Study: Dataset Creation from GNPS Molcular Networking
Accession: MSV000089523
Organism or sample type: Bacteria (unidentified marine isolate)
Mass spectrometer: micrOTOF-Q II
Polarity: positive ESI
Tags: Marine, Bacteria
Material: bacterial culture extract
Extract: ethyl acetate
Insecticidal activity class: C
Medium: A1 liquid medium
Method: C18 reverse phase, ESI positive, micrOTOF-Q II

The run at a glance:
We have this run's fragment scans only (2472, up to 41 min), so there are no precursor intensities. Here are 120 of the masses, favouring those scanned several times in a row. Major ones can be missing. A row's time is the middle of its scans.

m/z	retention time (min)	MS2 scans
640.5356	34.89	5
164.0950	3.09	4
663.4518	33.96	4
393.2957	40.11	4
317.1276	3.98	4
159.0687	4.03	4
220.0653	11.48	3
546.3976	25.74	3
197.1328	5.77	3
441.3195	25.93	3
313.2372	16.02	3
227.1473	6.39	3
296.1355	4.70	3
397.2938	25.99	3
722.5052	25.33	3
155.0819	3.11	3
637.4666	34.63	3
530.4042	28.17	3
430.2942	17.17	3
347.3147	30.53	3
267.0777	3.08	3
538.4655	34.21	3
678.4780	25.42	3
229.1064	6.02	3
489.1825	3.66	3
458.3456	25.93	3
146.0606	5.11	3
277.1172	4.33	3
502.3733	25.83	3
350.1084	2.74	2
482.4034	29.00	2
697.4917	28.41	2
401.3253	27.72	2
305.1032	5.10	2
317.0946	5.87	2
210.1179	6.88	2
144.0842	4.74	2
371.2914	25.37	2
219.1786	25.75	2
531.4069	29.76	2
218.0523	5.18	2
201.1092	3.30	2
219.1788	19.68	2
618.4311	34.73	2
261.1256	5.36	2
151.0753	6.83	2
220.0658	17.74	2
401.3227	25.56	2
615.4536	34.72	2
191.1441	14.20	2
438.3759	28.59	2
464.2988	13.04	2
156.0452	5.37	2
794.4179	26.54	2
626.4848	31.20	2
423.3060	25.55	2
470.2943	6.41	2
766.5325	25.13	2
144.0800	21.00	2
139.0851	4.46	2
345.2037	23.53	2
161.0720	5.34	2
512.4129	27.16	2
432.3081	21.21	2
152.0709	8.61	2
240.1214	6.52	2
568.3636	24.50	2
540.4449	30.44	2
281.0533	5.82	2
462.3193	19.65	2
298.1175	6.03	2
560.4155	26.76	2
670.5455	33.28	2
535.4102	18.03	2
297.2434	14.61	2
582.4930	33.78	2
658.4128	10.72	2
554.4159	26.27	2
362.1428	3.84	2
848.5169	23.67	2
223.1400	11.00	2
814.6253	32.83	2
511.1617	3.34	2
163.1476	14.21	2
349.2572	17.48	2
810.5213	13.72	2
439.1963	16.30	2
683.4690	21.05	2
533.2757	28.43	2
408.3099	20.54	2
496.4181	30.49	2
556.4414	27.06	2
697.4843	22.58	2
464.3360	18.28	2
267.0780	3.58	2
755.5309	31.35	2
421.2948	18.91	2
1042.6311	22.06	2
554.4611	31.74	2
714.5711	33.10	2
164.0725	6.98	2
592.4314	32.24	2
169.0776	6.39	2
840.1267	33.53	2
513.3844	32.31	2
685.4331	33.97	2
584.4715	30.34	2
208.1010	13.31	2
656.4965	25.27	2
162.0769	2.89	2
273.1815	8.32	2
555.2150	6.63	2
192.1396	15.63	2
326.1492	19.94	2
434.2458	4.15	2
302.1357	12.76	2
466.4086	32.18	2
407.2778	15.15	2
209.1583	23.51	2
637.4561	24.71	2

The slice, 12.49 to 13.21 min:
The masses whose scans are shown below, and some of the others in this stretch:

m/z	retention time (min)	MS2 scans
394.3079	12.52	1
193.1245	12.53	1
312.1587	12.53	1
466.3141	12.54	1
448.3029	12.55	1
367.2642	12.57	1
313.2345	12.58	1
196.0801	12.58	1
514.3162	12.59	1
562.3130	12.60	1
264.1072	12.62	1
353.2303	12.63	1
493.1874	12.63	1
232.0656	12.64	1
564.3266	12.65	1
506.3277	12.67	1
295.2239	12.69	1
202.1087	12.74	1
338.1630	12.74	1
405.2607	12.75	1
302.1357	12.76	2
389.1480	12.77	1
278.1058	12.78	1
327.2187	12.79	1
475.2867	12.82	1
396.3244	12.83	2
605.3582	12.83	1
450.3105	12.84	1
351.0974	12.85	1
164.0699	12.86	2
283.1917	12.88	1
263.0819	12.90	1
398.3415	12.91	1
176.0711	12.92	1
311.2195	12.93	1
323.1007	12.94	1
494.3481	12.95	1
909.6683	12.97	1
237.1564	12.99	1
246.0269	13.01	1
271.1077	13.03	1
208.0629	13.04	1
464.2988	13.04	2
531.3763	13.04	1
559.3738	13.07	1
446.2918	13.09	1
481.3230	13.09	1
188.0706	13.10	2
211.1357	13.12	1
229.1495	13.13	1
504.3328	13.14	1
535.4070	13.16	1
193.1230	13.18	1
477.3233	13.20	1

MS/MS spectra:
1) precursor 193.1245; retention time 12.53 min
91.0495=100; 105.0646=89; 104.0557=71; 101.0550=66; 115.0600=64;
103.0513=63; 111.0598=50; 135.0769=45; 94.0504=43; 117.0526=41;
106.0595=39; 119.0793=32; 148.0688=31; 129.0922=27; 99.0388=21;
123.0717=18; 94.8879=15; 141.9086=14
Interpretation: Not annotated.

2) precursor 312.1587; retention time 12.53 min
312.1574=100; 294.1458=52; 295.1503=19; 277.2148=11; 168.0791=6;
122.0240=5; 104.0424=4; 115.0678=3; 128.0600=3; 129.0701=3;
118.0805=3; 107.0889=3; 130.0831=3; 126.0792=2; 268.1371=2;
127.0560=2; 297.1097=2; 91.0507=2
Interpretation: Tentative composition C19H22NO3+.
Assigned peaks:
122.0240 = C6H4NO2+ (C13H18O lost)
129.0701 = C10H9+ (C9H13NO3 lost)
168.0791 = C12H10N+ (C7H12O3 lost)
294.1458 = C19H20NO2+ (H2O lost)
312.1574 = precursor

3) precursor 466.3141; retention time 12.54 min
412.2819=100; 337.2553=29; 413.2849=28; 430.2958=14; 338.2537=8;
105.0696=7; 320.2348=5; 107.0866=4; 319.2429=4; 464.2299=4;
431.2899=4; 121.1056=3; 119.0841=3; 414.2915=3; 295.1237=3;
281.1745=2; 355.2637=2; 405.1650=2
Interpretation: glycocholic acid, CC(CCC(=O)NCC(=O)O)C1CCC2C3C(O)CC4CC(O)CCC4(C)C3CC(O)C12C or a close isomer (C26H43NO6, [M+H]+). Likely class: Steroids and steroid derivatives.
Chance of each structure for C26H43NO6 [M+H]+:
glycocholic acid, CC(CCC(=O)NCC(=O)O)C1CCC2C3C(O)CC4CC(O)CCC4(C)C3CC(O)C12C: 0.28
CC(CCC(=O)NCC(=O)O)C1CCC2C3(O)CCC4CC(O)CCC4(C)C3CC(O)C12C: 0.12
none of these: 0.60
Assigned peaks:
105.0696 = C8H9+
107.0866 = C8H11+
320.2348 = C23H30N+
337.2553 = C17H37O6+ (C9H7N lost)
338.2537 = C16H36NO6+ (C10H8 lost)
412.2819 = C26H38NO3+ (3 H2O lost)
430.2958 = C26H40NO4+ (2 H2O lost)

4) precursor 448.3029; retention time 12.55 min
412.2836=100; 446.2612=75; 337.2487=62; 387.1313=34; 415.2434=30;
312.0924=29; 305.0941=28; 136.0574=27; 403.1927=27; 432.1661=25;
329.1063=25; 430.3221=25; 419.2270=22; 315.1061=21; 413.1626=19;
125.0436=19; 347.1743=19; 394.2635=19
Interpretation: Tentative composition C26H42NO5+. This ion alone may not settle the call. Some main peaks are unassigned, so the spectrum may be mixed.

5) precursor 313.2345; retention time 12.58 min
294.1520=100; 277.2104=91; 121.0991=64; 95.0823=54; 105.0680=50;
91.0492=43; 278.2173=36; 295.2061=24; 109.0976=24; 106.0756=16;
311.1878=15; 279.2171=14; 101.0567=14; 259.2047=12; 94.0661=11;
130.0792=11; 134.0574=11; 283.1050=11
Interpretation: Precursor loses 2 H2O to 277.2104. Low-mass fragments fit 94.0661 C6H8N+.

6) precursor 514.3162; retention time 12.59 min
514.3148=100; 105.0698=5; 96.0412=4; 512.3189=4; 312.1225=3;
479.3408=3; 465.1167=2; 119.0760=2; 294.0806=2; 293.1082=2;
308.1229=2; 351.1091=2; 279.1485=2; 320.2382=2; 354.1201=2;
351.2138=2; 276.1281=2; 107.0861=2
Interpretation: Low-mass fragments fit 107.0861 C8H11+, 105.0698 C8H9+.

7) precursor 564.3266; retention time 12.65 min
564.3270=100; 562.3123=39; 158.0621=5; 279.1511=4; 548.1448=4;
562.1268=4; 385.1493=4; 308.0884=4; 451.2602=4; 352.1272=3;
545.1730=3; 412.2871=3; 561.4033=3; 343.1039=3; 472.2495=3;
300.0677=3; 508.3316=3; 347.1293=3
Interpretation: Tentative formulas, best first: C25H52NNaO9P+ 0.28.

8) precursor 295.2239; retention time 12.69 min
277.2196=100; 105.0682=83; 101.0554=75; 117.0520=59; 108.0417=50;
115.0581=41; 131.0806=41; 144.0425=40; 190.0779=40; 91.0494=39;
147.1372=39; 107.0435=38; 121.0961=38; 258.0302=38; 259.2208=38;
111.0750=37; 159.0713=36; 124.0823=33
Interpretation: Low-mass fragments fit 147.1372 C8H19O2+.

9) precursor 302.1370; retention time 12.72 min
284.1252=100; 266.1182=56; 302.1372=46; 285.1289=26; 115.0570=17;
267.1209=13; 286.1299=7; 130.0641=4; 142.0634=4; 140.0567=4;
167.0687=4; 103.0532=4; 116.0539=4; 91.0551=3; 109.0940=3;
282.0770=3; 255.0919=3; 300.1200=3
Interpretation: The ion is C17H20NO4+.
Chance of each structure for C17H19NO4 [M+H]+:
Oxymorphone, CN1CCC23c4c5ccc(O)c4OC2C(=O)CCC3(O)C1C5: 0.10
14-Hydroxymorphine, CN1CCC23c4c5ccc(O)c4OC2C(O)C=CC3(O)C1C5: 0.08
none of these: 0.82
Assigned peaks:
130.0641 = C9H8N+ (C8H12O4 lost)
142.0634 = C10H8N+ (C7H12O4 lost)
266.1182 = C17H16NO2+ (2 H2O lost)
284.1252 = C17H18NO3+ (H2O lost)
302.1372 = precursor

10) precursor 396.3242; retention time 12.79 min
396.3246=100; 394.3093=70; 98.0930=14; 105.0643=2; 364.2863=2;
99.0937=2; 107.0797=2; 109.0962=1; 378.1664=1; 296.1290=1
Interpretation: The ion is C27H42NO+. A better scan would help confirm this.

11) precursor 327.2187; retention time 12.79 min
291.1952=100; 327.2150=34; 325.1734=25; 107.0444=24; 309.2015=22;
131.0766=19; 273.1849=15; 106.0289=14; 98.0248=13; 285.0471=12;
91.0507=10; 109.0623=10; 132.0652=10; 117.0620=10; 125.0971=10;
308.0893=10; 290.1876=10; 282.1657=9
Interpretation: Precursor loses 2 H2O to 291.1952, 3 H2O to 273.1849. Low-mass fragments fit 125.0971 C8H13O+, 98.0248 C4H4NO2+.

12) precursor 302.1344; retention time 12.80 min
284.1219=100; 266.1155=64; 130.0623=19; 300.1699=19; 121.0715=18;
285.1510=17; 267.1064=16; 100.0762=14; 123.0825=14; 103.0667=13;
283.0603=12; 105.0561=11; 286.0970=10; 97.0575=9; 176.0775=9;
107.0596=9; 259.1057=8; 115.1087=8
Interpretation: Precursor loses H2O to 284.1219.

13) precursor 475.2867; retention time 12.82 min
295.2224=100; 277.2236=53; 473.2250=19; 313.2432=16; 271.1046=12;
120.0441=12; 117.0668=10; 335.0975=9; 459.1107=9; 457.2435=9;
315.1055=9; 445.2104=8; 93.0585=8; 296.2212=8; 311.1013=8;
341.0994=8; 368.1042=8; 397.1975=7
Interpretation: Precursor loses C6H12O6 to 295.2224.

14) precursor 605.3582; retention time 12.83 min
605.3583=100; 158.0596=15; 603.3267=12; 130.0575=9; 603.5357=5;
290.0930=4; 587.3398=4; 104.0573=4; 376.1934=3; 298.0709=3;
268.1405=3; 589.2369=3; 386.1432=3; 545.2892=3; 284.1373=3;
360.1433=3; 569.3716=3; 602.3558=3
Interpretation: No confident match or formula.

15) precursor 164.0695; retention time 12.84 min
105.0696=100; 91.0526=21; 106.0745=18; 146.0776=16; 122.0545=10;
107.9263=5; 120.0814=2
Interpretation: Tentative formulas, best first: C9H10NO2+ 0.62. Top candidate: [M+H]+ of C9H9NO2. Under C9H10NO2+: fragment formulas: 105.0696 C8H9+, 91.0526 C7H7+.

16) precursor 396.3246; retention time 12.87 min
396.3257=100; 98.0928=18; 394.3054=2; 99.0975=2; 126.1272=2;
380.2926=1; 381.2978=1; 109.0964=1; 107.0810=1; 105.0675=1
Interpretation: The ion is C27H42NO+.

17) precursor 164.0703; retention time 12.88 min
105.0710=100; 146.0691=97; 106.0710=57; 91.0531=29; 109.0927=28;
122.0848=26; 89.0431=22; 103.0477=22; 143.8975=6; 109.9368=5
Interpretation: Tentative composition C9H10NO2+. Some main peaks are unassigned, so the spectrum may be mixed.

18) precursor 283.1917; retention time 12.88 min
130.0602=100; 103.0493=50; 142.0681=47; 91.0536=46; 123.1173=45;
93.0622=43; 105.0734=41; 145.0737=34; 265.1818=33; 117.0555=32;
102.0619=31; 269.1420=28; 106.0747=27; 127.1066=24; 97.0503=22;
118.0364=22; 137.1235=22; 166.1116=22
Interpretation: Precursor loses H2O to 265.1818. Low-mass fragments fit 123.1173 C9H15+.

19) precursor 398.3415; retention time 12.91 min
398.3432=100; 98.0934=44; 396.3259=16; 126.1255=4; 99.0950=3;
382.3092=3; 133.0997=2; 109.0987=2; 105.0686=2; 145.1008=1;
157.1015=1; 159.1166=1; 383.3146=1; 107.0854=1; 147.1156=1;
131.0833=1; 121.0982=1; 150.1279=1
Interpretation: The ion is C27H44NO+.

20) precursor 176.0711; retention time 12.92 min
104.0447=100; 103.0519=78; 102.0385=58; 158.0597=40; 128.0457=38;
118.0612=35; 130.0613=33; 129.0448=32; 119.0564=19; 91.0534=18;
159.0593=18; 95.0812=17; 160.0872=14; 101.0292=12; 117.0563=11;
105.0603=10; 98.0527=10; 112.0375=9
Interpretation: Likely formula C10H9NO2 ([M+H]+, ion C10H10NO2+). Some main peaks are unassigned, so the spectrum may be mixed.

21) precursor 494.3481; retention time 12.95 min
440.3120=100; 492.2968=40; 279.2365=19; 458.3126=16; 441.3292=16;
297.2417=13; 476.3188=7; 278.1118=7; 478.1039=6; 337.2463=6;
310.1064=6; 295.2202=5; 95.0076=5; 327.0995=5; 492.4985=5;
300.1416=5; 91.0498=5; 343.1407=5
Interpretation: Tentative composition C28H48NO6+.
Chance of each structure for C28H47NO6 [M+H]+:
CCOC(=O)CNC(=O)CCC(C)C1CCC2C3C(O)CC4CC(O)CCC4(C)C3CC(O)C12C: 0.33
none of these: 0.67
Assigned peaks:
297.2417 = C18H33O3+ (C10H15NO3 lost)
300.1416 = C14H22NO6+ (C14H26 lost)
440.3120 = C28H42NO3+ (3 H2O lost)

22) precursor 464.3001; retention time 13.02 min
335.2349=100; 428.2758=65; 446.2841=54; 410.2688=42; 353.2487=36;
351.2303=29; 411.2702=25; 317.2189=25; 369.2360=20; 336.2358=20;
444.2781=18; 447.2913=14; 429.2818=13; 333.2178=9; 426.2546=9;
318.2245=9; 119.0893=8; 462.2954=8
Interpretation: Likely formula C26H41NO6 ([M+H]+, ion C26H42NO6+).
Chance of each structure for C26H41NO6 [M+H]+:
7-oxo-glycodeoxycholate, CC(CCC(=O)NCC(=O)O)C1CCC2C3C(=O)CC4CC(O)CCC4(C)C3CC(O)C12C: 0.17
none of these: 0.83
Assigned peaks:
333.2178 = C24H29O+
335.2349 = C24H31O+
351.2303 = C24H31O2+
353.2487 = C24H33O2+
410.2688 = C26H36NO3+ (3 H2O lost)
411.2702 = C23H39O6+ (C3H3N lost)
428.2758 = C26H38NO4+ (2 H2O lost)
446.2841 = C26H40NO5+ (H2O lost)

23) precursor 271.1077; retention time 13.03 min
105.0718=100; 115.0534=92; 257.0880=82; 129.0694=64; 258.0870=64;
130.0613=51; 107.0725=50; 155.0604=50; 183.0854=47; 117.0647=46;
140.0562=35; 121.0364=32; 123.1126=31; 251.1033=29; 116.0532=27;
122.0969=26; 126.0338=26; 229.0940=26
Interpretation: Low-mass fragments fit 122.0969 C8H12N+.

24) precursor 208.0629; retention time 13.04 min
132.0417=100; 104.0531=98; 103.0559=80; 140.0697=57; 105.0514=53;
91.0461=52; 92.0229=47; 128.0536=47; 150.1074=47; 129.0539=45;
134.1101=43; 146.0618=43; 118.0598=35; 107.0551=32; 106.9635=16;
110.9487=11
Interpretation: Tentative formulas, best first: C7H14NO4S+ 0.53. Top candidate: [M+H]+ of C7H13NO4S. Under C7H14NO4S+: peaks explained: 146.0618 C6H12NOS+, 140.0697 C7H10NO2+, 129.0539 C6H9O3+, 128.0536 C6H10NS+, 104.0531 C4H10NS+, 103.0559 C5H11S+.

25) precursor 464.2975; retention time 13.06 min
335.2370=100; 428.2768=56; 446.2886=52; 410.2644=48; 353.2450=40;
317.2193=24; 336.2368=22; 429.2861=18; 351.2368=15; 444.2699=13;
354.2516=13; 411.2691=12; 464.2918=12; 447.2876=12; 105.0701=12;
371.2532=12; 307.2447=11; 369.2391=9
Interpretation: Likely formula C26H41NO6 ([M+H]+, ion C26H42NO6+). Likely class: Steroids and steroid derivatives.
Chance of each structure for C26H41NO6 [M+H]+:
7-oxo-glycodeoxycholate, CC(CCC(=O)NCC(=O)O)C1CCC2C3C(=O)CC4CC(O)CCC4(C)C3CC(O)C12C: 0.17
none of these: 0.83
Assigned peaks:
105.0701 = C8H9+
307.2447 = C16H35O5+ (C10H7NO lost)
335.2370 = C24H31O+
336.2368 = C16H34NO6+ (C10H8 lost)
353.2450 = C24H33O2+
369.2391 = C24H33O3+
371.2532 = C24H35O3+ (C2H7NO3 lost)
428.2768 = C26H38NO4+ (2 H2O lost)
446.2886 = C26H40NO5+ (H2O lost)

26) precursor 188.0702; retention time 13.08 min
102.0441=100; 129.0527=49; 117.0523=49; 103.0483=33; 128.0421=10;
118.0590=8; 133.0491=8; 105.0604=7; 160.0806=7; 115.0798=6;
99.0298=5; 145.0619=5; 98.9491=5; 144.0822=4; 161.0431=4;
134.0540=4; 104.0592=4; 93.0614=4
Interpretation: Tentative composition C11H10NO2+. This spectrum alone may not be enough to confirm it. Some main peaks are unassigned, so the spectrum may be mixed.

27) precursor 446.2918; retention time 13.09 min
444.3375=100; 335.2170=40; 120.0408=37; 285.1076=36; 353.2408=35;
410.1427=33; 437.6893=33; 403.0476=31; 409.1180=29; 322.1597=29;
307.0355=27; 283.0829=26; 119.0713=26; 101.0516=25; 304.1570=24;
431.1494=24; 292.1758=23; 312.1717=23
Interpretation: Tentative composition C26H40NO5+. This ion alone may not settle the call. Some main peaks are unassigned, so the spectrum may be mixed.

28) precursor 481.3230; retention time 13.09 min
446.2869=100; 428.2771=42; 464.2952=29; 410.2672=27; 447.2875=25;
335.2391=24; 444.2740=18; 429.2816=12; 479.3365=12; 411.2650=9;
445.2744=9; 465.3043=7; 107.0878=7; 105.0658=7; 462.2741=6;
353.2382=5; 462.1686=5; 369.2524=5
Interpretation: Comes out with scan 22, and together they fit one molecule, C26H41NO6, as [M+H]+ there and [M+NH4]+ here. So this ion is probably C26H45N2O6+.
Chance of each structure for C26H41NO6 [M+NH4]+:
7-oxo-glycodeoxycholate, CC(CCC(=O)NCC(=O)O)C1CCC2C3C(=O)CC4CC(O)CCC4(C)C3CC(O)C12C: 0.18
none of these: 0.82
Assigned peaks:
105.0658 = C3H9N2O2+
353.2382 = C19H33N2O4+ (C7H12O2 lost)
369.2524 = C23H33N2O2+
410.2672 = C26H36NO3+
411.2650 = C25H35N2O3+
428.2771 = C26H38NO4+ (2 H2O + NH3 lost)
446.2869 = C26H40NO5+ (H2O + NH3 lost)
464.2952 = C26H42NO6+ (NH3 lost)

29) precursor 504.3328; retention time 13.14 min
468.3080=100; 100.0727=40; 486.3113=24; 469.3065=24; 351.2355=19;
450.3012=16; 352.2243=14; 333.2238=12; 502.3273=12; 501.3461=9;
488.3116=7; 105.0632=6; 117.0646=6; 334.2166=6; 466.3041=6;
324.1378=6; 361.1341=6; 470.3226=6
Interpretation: Tentative composition C22H50NO11+. This spectrum alone may not be enough to confirm it.

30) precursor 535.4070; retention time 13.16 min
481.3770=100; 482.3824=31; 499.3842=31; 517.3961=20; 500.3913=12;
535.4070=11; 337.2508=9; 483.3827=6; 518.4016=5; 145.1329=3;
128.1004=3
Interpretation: Likely formula C31H54N2O5 ([M+H]+, ion C31H55N2O5+). Likely class: Steroids and steroid derivatives.
Chance of each structure for C31H54N2O5 [M+H]+:
N-acetyl-cadaverine-CA, CC(=O)NCCCCCNC(=O)CCC(C)C1CCC2C3C(O)CC4CC(O)CCC4(C)C3CC(O)C12C (in silico): 0.10
CC(=O)NCCCCCNC(=O)CCC(C)C1CCC2C3C(O)C(O)C4CC(O)CCC4(C)C3CCC12C (in silico): 0.04
none of these: 0.86
Assigned peaks:
337.2508 = C19H33N2O3+ (C12H22O2 lost)
481.3770 = C31H49N2O2+ (3 H2O lost)
499.3842 = C31H51N2O3+ (2 H2O lost)
517.3961 = C31H53N2O4+ (H2O lost)
535.4070 = precursor

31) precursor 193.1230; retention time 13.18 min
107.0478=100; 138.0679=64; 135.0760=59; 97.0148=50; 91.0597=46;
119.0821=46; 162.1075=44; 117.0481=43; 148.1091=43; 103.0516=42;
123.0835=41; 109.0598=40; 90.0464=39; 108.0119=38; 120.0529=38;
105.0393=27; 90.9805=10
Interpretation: Likely formula C12H16O2 ([M+H]+, ion C12H17O2+). Some main peaks are unassigned, so the spectrum may be mixed.

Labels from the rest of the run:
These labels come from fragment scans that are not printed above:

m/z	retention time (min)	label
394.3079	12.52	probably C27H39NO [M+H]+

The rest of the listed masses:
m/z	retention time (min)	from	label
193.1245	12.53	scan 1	unknown
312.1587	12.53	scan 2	tentatively C19H22NO3+
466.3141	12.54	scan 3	glycocholic acid or an isomer, C26H43NO6 [M+H]+
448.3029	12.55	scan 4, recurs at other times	tentatively C26H42NO5+ (the spectrum may be mixed) (perhaps background, or a peak's tail)
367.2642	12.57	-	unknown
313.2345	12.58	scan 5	unknown
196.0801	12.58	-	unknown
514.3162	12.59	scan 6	unknown
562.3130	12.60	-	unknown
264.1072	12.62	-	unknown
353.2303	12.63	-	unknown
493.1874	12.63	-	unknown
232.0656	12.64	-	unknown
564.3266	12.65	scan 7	unknown
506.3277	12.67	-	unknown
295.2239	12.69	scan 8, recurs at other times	unknown (perhaps background, or a peak's tail)
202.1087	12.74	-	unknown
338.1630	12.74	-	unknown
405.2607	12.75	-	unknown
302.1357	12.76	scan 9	C17H20NO4+
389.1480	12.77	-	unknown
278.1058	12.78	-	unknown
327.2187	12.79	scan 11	unknown
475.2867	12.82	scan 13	unknown
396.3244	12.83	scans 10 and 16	probably C27H42NO+
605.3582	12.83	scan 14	unknown
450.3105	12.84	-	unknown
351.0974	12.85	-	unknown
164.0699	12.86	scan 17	tentatively C9H10NO2+ (the spectrum may be mixed)
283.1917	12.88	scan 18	unknown
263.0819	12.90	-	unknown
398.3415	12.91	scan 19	probably C27H44NO+
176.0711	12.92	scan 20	probably C10H9NO2 [M+H]+ (the spectrum may be mixed)
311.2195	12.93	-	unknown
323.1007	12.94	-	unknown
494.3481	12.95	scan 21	tentatively C28H48NO6+
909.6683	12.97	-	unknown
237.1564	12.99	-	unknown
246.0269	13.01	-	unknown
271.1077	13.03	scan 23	unknown
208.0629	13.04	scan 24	unknown
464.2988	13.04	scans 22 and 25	probably C26H41NO6 [M+H]+
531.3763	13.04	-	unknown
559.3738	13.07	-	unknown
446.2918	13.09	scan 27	tentatively C26H40NO5+ (the spectrum may be mixed)
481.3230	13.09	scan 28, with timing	probably [M+NH4]+ of the molecule that gives 464.2988 (C26H41NO6)
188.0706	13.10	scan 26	tentatively C11H10NO2+ (the spectrum may be mixed)
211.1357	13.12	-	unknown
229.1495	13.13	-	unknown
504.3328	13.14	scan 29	tentatively C22H50NO11+
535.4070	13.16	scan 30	probably C31H54N2O5 [M+H]+
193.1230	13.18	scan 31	probably C12H16O2 [M+H]+ (the spectrum may be mixed)
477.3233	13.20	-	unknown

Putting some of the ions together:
- At 13.04 min, 2 masses probably come from one molecule, C26H41NO6: 464.2988 [M+H]+ and 481.3230 [M+NH4]+.